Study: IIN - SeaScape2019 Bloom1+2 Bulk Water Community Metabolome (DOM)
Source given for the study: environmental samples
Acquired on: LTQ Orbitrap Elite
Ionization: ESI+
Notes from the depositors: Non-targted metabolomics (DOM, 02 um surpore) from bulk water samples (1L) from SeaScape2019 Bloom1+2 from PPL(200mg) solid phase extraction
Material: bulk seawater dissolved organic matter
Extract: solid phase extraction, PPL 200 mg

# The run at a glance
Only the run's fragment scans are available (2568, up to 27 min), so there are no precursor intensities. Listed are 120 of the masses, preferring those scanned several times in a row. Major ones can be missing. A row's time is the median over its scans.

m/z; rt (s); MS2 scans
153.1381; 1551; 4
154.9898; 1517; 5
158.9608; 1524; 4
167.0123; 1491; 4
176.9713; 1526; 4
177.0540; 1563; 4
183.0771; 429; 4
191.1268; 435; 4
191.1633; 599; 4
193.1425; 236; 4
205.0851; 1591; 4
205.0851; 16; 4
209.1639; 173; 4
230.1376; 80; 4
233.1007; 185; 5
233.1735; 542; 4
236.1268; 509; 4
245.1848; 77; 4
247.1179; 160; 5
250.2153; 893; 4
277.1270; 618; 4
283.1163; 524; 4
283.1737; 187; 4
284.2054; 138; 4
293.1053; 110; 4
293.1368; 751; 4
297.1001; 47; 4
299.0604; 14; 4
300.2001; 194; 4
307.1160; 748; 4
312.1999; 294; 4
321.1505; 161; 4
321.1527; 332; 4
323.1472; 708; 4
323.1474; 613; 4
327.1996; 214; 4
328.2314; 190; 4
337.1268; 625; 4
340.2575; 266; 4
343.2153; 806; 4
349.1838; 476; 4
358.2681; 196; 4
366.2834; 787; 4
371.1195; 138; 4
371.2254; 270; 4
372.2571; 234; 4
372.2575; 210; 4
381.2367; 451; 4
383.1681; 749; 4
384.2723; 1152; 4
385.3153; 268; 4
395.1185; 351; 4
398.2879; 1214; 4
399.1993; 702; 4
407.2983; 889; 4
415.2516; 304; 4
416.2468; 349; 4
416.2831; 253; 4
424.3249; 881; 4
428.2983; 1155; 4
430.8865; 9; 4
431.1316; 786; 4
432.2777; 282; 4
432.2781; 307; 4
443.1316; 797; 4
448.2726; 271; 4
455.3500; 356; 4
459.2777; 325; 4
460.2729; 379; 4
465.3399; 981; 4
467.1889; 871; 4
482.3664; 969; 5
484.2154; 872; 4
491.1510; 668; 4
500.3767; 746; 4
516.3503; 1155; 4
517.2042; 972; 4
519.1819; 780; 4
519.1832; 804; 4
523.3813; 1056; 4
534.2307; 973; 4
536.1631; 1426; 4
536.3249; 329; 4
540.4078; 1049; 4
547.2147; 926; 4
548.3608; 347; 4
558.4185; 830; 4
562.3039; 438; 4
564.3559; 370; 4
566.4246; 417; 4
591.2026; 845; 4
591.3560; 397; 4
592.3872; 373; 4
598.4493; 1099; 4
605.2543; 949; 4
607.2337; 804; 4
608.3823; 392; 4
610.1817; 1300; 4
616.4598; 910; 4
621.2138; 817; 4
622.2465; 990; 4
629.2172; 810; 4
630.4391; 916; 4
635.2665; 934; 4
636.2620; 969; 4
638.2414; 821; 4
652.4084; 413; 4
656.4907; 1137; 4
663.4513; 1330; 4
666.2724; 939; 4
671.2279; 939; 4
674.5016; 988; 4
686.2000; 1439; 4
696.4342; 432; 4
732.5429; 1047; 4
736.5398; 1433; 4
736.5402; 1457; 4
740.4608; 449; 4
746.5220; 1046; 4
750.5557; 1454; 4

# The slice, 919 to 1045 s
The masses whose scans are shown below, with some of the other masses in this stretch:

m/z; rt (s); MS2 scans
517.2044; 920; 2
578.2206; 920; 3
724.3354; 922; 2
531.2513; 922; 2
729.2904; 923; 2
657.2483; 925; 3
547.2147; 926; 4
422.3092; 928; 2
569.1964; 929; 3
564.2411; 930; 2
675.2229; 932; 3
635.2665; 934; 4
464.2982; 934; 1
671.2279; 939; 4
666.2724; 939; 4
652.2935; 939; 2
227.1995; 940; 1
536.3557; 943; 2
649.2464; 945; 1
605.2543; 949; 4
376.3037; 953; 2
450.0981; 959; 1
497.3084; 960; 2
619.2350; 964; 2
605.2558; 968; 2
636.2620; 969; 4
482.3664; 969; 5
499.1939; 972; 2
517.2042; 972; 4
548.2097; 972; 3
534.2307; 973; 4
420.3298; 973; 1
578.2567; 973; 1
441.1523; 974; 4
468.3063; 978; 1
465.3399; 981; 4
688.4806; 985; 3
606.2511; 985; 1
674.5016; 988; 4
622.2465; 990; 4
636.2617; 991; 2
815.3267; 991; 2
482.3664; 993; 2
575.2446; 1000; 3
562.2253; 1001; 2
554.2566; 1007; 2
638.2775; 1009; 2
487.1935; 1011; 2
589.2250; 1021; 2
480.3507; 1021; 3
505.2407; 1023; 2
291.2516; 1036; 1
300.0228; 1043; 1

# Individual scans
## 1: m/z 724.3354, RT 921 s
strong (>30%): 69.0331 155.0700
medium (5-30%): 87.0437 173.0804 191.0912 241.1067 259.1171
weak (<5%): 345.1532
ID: C32H54NO17+; most likely C32H50O17 as [M+NH4]+. No structure assigned.
Assigned peaks: 345.1532: C16H25O8+ | 259.1171: C12H19O6+ | 241.1067: C12H17O5+ | 191.0912: C8H15O5+ | 173.0804: C8H13O4+ | 155.0700: C8H11O3+ | 87.0437: C4H7O2+ | 69.0331: C4H5O+
Possible structures for C32H50O17 [M+NH4]+ (probability): CC(O)CC(=O)OC(C)CC(=O)OC(C)CC(=O)OC(C)CC(=O)OC(C)CC(=O)OC(C)CC(=O)OC(C)CC(=O)OC(C)CC(=O)O (in silico) (0.23) | not listed (0.77)

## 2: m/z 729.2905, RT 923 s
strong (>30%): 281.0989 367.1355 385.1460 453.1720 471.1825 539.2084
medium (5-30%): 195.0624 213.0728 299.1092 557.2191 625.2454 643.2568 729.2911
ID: Comes out with scan 1, and the two masses fit one molecule, C32H50O17, as [M+NH4]+ there and [M+Na]+ here. That would make the ion C32H50NaO17+.
Assigned peaks: 729.2911: C32H50NaO17+ (precursor) | 539.2084: C24H36NaO12+ | 471.1825: C20H32NaO11+ | 453.1720: C20H30NaO10+ | 385.1460: C16H26NaO9+ | 367.1355: C16H24NaO8+ | 299.1092: C12H20NaO7+ | 281.0989: C12H18NaO6+ | 213.0728: C8H14NaO5+ | 195.0624: C8H12NaO4+
Possible structures for C32H50O17 [M+Na]+ (probability): CC(O)CC(=O)OC(C)CC(=O)OC(C)CC(=O)OC(C)CC(=O)OC(C)CC(=O)OC(C)CC(=O)OC(C)CC(=O)OC(C)CC(=O)O (in silico) (0.23) | not listed (0.77)

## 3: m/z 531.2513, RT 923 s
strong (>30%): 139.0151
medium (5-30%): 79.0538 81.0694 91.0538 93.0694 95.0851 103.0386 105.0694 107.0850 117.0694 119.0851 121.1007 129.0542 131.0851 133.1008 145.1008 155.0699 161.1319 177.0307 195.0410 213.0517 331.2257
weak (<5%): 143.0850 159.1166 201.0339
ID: Small ions: 161.1319 C12H17+, 155.0699 C8H11O3+, 145.1008 C11H13+, 133.1008 C10H13+, 131.0851 C10H11+, 129.0542 C6H9O3+, 121.1007 C9H13+, 119.0851 C9H11+, 117.0694 C9H9+, 107.0850 C8H11+, 105.0694 C8H9+, 103.0386 C4H7O3+, 95.0851 C7H11+, 93.0694 C7H9+, 91.0538 C7H7+, 81.0694 C6H9+, 79.0538 C6H7+. Ranked ion formulas (unconfirmed): C26H44O7PS+, score 0.10. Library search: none.

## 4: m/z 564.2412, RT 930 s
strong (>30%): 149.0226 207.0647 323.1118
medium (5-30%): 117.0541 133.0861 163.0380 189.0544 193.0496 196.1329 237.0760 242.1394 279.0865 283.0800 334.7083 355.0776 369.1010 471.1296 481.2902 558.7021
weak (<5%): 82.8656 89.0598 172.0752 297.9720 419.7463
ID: C28H38NO11+; most likely C28H34O11 as [M+NH4]+. No structure assigned.
Assigned peaks: 323.1118: C16H19O7+ | 283.0800: C13H15O7+ | 279.0865: C14H15O6+ | 207.0647: C11H11O4+ | 196.1329: C11H18NO2+ | 193.0496: C10H9O4+ | 189.0544: C11H9O3+ | 172.0752: C11H10NO+ | 163.0380: C9H7O3+ | 149.0226: C8H5O3+ | 133.0861: C6H13O3+ | 117.0541: C5H9O3+ | 89.0598: C4H9O2+

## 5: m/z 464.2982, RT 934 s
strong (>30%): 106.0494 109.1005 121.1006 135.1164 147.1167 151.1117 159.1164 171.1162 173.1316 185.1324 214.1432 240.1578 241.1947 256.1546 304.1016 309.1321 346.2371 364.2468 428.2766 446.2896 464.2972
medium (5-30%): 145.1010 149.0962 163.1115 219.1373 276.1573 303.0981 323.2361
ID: Ion formula C26H42NO6+; adduct and structure open.
Assigned peaks: 464.2972: C26H42NO6+ (precursor) | 446.2896: C26H40NO5+ (H2O lost) | 428.2766: C26H38NO4+ (2 H2O lost) | 364.2468: C21H34NO4+ | 346.2371: C21H32NO3+ | 323.2361: C23H31O+ | 309.1321: C16H21O6+ | 241.1947: C18H25+ | 240.1578: C13H22NO3+ | 219.1373: C14H19O2+ | 214.1432: C11H20NO3+ | 185.1324: C14H17+ | 173.1316: C13H17+ | 171.1162: C13H15+ | 163.1115: C11H15O+ | 159.1164: C12H15+ | 151.1117: C10H15O+ | 149.0962: C10H13O+ | 147.1167: C11H15+ | 145.1010: C11H13+ | 135.1164: C10H15+ | 121.1006: C9H13+ | 109.1005: C8H13+ | 106.0494: C3H8NO3+

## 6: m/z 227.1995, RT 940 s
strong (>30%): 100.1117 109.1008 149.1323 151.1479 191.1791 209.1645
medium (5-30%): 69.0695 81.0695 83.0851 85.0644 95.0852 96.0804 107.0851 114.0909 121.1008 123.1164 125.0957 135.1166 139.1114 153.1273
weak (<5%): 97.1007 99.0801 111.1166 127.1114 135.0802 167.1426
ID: C14H27O2+; most likely C14H26O2 as [M+H]+. No structure assigned.
Assigned peaks: 191.1791: C14H23+ (2 H2O lost) | 167.1426: C11H19O+ (C3H8O lost) | 153.1273: C10H17O+ (C4H10O lost) | 151.1479: C11H19+ (C3H8O2 lost) | 149.1323: C11H17+ | 139.1114: C9H15O+ (C5H12O lost) | 127.1114: C8H15O+ | 125.0957: C8H13O+ | 123.1164: C9H15+ | 121.1008: C9H13+ | 111.1166: C8H15+ | 109.1008: C8H13+ | 107.0851: C8H11+ | 99.0801: C6H11O+ | 97.1007: C7H13+ | 95.0852: C7H11+ | 85.0644: C5H9O+ | 83.0851: C6H11+ | 81.0695: C6H9+ | 69.0695: C5H9+

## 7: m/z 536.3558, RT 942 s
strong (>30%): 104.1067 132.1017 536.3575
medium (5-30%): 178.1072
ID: Level 4: C30H49NO7 | [M+H]+.
Assigned peaks: 536.3575: C30H50NO7+ (precursor) | 178.1072: C7H16NO4+ | 132.1017: C6H14NO2+ | 104.1067: C5H14NO+

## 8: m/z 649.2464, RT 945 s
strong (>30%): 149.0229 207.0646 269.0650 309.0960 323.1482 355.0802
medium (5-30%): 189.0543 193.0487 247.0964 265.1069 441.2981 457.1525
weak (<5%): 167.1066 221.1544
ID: C32H41O14+; most likely C32H40O14 as [M+H]+. No structure assigned.
Assigned peaks: 457.1525: C17H29O14+ | 355.0802: C19H15O7+ | 323.1482: C17H23O6+ | 309.0960: C15H17O7+ | 269.0650: C12H13O7+ | 265.1069: C14H17O5+ | 247.0964: C14H15O4+ | 207.0646: C11H11O4+ | 193.0487: C10H9O4+ | 189.0543: C11H9O3+ | 167.1066: C10H15O2+ | 149.0229: C8H5O3+

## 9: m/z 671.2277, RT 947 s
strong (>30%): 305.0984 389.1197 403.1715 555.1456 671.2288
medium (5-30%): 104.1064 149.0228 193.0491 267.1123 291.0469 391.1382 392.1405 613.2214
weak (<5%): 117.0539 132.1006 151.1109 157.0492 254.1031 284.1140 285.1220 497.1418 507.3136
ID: C32H40NaO14+; most likely C32H40O14 as [M+Na]+. No structure assigned.
Assigned peaks: 671.2288: C32H40NaO14+ (precursor) | 613.2214: C30H38NaO12+ (C2H2O2 lost) | 555.1456: C26H28NaO12+ | 403.1715: C20H28NaO7+ | 391.1382: C20H23O8+ | 389.1197: C18H22NaO8+ | 305.0984: C14H18NaO6+ | 291.0469: C12H12NaO7+ | 193.0491: C10H9O4+ | 157.0492: C7H9O4+ | 151.1109: C10H15O+ | 149.0228: C8H5O3+ | 117.0539: C5H9O3+

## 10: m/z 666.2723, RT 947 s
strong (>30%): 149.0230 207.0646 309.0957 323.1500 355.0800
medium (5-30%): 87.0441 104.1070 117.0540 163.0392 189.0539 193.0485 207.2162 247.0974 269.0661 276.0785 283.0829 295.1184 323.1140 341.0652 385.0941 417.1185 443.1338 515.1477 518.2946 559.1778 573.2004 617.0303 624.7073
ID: Elutes with scan 9, and the two masses fit one molecule, C32H40O14, as [M+Na]+ there and [M+NH4]+ here. The ion is then C32H44NO14+.
Assigned peaks: 443.1338: C23H23O9+ | 355.0800: C19H15O7+ | 341.0652: C18H13O7+ | 323.1500: C20H21NO3+• | 323.1140: C19H17NO4+• | 309.0957: C15H17O7+ | 295.1184: C18H17NO3+• | 283.0829: C16H13NO4+• | 207.0646: C11H11O4+ | 193.0485: C10H9O4+ | 189.0539: C11H9O3+ | 163.0392: C9H7O3+ | 149.0230: C8H5O3+ | 117.0540: C5H9O3+ | 87.0441: C4H7O2+

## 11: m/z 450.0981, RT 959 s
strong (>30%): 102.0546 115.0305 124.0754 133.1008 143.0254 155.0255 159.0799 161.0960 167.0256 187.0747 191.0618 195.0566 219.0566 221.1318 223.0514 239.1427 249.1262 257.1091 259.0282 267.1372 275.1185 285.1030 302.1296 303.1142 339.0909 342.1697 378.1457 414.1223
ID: Mass differences fit HCl to 414.1223. Small ions: 133.1008 C10H13+, 124.0754 C7H10NO+, 102.0546 C4H8NO2+. Formula: undetermined. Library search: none.

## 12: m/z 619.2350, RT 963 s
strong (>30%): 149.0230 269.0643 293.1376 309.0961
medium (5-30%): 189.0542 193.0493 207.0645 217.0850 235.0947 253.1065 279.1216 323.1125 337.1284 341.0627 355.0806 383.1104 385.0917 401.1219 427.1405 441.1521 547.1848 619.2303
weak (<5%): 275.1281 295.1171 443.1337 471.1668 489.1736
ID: Ion formula probably C31H39O13+.
Assigned peaks: 619.2303: C31H39O13+ (precursor) | 489.1736: C25H29O10+ | 443.1337: C23H23O9+ | 441.1521: C24H25O8+ | 401.1219: C21H21O8+ | 385.0917: C20H17O8+ | 383.1104: C21H19O7+ | 355.0806: C19H15O7+ | 337.1284: C17H21O7+ | 323.1125: C16H19O7+ | 309.0961: C15H17O7+ | 295.1171: C15H19O6+ | 293.1376: C16H21O5+ | 279.1216: C15H19O5+ | 269.0643: C12H13O7+ | 253.1065: C13H17O5+ | 217.0850: C13H13O3+ | 207.0645: C11H11O4+ | 193.0493: C10H9O4+ | 189.0542: C11H9O3+ | 149.0230: C8H5O3+

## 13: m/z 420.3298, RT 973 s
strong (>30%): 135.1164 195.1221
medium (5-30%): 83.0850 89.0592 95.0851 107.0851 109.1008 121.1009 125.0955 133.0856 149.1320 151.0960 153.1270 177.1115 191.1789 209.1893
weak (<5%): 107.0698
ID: C22H46NO6+; most likely C22H42O6 as [M+NH4]+. No structure assigned.
Assigned peaks: 209.1893: C14H25O+ | 195.1221: C8H19O5+ | 191.1789: C14H23+ | 153.1270: C10H17O+ | 151.0960: C6H15O4+ | 149.1320: C11H17+ | 135.1164: C10H15+ | 125.0955: C8H13O+ | 121.1009: C9H13+ | 109.1008: C8H13+ | 107.0851: C8H11+ | 107.0698: C4H11O3+ | 95.0851: C7H11+ | 83.0850: C6H11+

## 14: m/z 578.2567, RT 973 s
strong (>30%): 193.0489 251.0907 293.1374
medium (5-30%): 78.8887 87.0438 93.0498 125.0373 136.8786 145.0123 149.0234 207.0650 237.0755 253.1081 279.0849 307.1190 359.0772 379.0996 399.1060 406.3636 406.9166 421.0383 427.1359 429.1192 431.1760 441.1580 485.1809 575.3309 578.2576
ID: C29H40NO11+; most likely C29H36O11 as [M+NH4]+. No structure assigned.
Assigned peaks: 578.2576: C29H40NO11+ (precursor) | 485.1809: C26H29O9+ | 307.1190: C19H17NO3+• | 293.1374: C16H21O5+ | 279.0849: C14H15O6+ | 253.1081: C16H15NO2+• | 251.0907: C13H15O5+ | 237.0755: C12H13O5+ | 207.0650: C11H11O4+ | 193.0489: C10H9O4+ | 149.0234: C8H5O3+ | 145.0123: C5H5O5+ | 87.0438: C4H7O2+

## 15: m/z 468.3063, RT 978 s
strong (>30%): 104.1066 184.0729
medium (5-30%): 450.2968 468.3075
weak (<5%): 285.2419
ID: LPC 14:0, C22H46NO7P, [M+H]+; lysophosphatidylcholine by its class-specific fragments. Branching and the place of the chain on the backbone are not determined.
Assigned peaks: 468.3075: C22H47NO7P+ (precursor) | 450.2968: C22H45NO6P+ (H2O lost) | 285.2419: C17H33O3+ | 184.0729: C5H15NO4P+ | 104.1066: C5H14NO+

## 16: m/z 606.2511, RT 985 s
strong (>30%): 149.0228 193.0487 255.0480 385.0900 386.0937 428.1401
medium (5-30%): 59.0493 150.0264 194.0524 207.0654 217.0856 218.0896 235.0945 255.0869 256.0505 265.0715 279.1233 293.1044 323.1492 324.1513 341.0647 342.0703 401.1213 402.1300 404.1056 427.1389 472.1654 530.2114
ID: Small ions: 59.0493 C3H7O+. Formula: undetermined. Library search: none.

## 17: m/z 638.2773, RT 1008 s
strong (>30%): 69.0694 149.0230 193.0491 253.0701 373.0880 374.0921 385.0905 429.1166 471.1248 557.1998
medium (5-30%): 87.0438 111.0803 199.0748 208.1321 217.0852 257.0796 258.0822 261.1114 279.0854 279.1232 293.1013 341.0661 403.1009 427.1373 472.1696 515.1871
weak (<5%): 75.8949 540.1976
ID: Small ions: 111.0803 C7H11O+, 87.0438 C4H7O2+, 69.0694 C5H9+. Formula: undetermined. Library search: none.

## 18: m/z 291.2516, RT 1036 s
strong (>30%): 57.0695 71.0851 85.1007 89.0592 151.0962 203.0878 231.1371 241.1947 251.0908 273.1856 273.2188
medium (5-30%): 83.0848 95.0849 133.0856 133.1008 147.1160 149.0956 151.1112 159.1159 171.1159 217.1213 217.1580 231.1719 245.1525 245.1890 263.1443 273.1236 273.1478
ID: Ion formula C16H35O4+; adduct and structure open.

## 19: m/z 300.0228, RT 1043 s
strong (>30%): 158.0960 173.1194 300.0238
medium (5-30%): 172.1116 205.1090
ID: Formula: undetermined. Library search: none.

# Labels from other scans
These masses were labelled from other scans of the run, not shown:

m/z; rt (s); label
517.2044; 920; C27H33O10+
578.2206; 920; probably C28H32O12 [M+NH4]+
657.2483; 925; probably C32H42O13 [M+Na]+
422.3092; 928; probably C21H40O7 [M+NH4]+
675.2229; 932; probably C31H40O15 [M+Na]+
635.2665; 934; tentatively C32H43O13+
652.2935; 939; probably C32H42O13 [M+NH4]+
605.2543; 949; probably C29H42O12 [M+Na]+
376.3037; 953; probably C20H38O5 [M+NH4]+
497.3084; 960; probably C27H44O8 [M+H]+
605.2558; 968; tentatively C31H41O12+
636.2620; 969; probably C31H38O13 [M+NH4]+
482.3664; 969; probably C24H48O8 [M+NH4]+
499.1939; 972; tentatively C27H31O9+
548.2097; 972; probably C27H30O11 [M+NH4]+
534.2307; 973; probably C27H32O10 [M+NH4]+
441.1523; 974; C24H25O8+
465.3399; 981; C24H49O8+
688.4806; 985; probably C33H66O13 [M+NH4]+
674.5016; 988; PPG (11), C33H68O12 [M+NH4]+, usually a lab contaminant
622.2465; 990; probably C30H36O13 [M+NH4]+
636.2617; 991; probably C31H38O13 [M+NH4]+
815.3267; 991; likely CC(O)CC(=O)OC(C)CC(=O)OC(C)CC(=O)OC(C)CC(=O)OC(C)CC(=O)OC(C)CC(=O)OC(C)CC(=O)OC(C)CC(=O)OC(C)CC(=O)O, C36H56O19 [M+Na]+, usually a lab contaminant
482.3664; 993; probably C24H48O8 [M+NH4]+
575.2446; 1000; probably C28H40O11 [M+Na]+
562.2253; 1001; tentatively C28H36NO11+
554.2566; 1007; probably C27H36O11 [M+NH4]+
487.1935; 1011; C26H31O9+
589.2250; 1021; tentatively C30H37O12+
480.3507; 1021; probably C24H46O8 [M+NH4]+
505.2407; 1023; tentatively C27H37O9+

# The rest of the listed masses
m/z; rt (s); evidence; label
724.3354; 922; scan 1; probably C32H50O17 [M+NH4]+
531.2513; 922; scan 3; unlabelled
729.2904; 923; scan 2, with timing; probably [M+Na]+ of the molecule that gives 724.3354 (C32H50O17)
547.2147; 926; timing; probably [M+H]+ of the molecule that gives 564.2411 (C28H34O11)
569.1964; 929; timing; probably [M+Na]+ of the molecule that gives 564.2411 (C28H34O11)
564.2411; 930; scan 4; probably C28H34O11 [M+NH4]+
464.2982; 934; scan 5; C26H42NO6+
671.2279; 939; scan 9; probably C32H40O14 [M+Na]+
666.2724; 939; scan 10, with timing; probably [M+NH4]+ of the molecule that gives 671.2279 (C32H40O14)
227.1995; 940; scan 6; probably C14H26O2 [M+H]+
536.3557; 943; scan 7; probably C30H49NO7 [M+H]+
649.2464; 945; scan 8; probably C32H40O14 [M+H]+
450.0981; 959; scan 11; unlabelled
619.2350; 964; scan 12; tentatively C31H39O13+
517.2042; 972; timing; probably [M+H]+ of the molecule that gives 534.2307 (C27H32O10)
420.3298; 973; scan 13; probably C22H42O6 [M+NH4]+
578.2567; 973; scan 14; probably C29H36O11 [M+NH4]+
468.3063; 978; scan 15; LPC 14:0, C22H46NO7P [M+H]+
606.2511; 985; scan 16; unlabelled
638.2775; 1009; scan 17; unlabelled
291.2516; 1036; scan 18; probably C16H35O4+
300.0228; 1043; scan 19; unlabelled

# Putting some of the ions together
- At 922 s, 2 masses probably come from one molecule, C32H50O17: 724.3354 [M+NH4]+ and 729.2904 [M+Na]+.
- At 930 s, 3 masses probably come from one molecule, C28H34O11: 564.2411 [M+NH4]+, 547.2147 [M+H]+ and 569.1964 [M+Na]+.
- At 939 s, 2 masses probably come from one molecule, C32H40O14: 671.2279 [M+Na]+ and 666.2724 [M+NH4]+.
- At 973 s, 2 masses probably come from one molecule, C27H32O10: 534.2307 [M+NH4]+ and 517.2042 [M+H]+.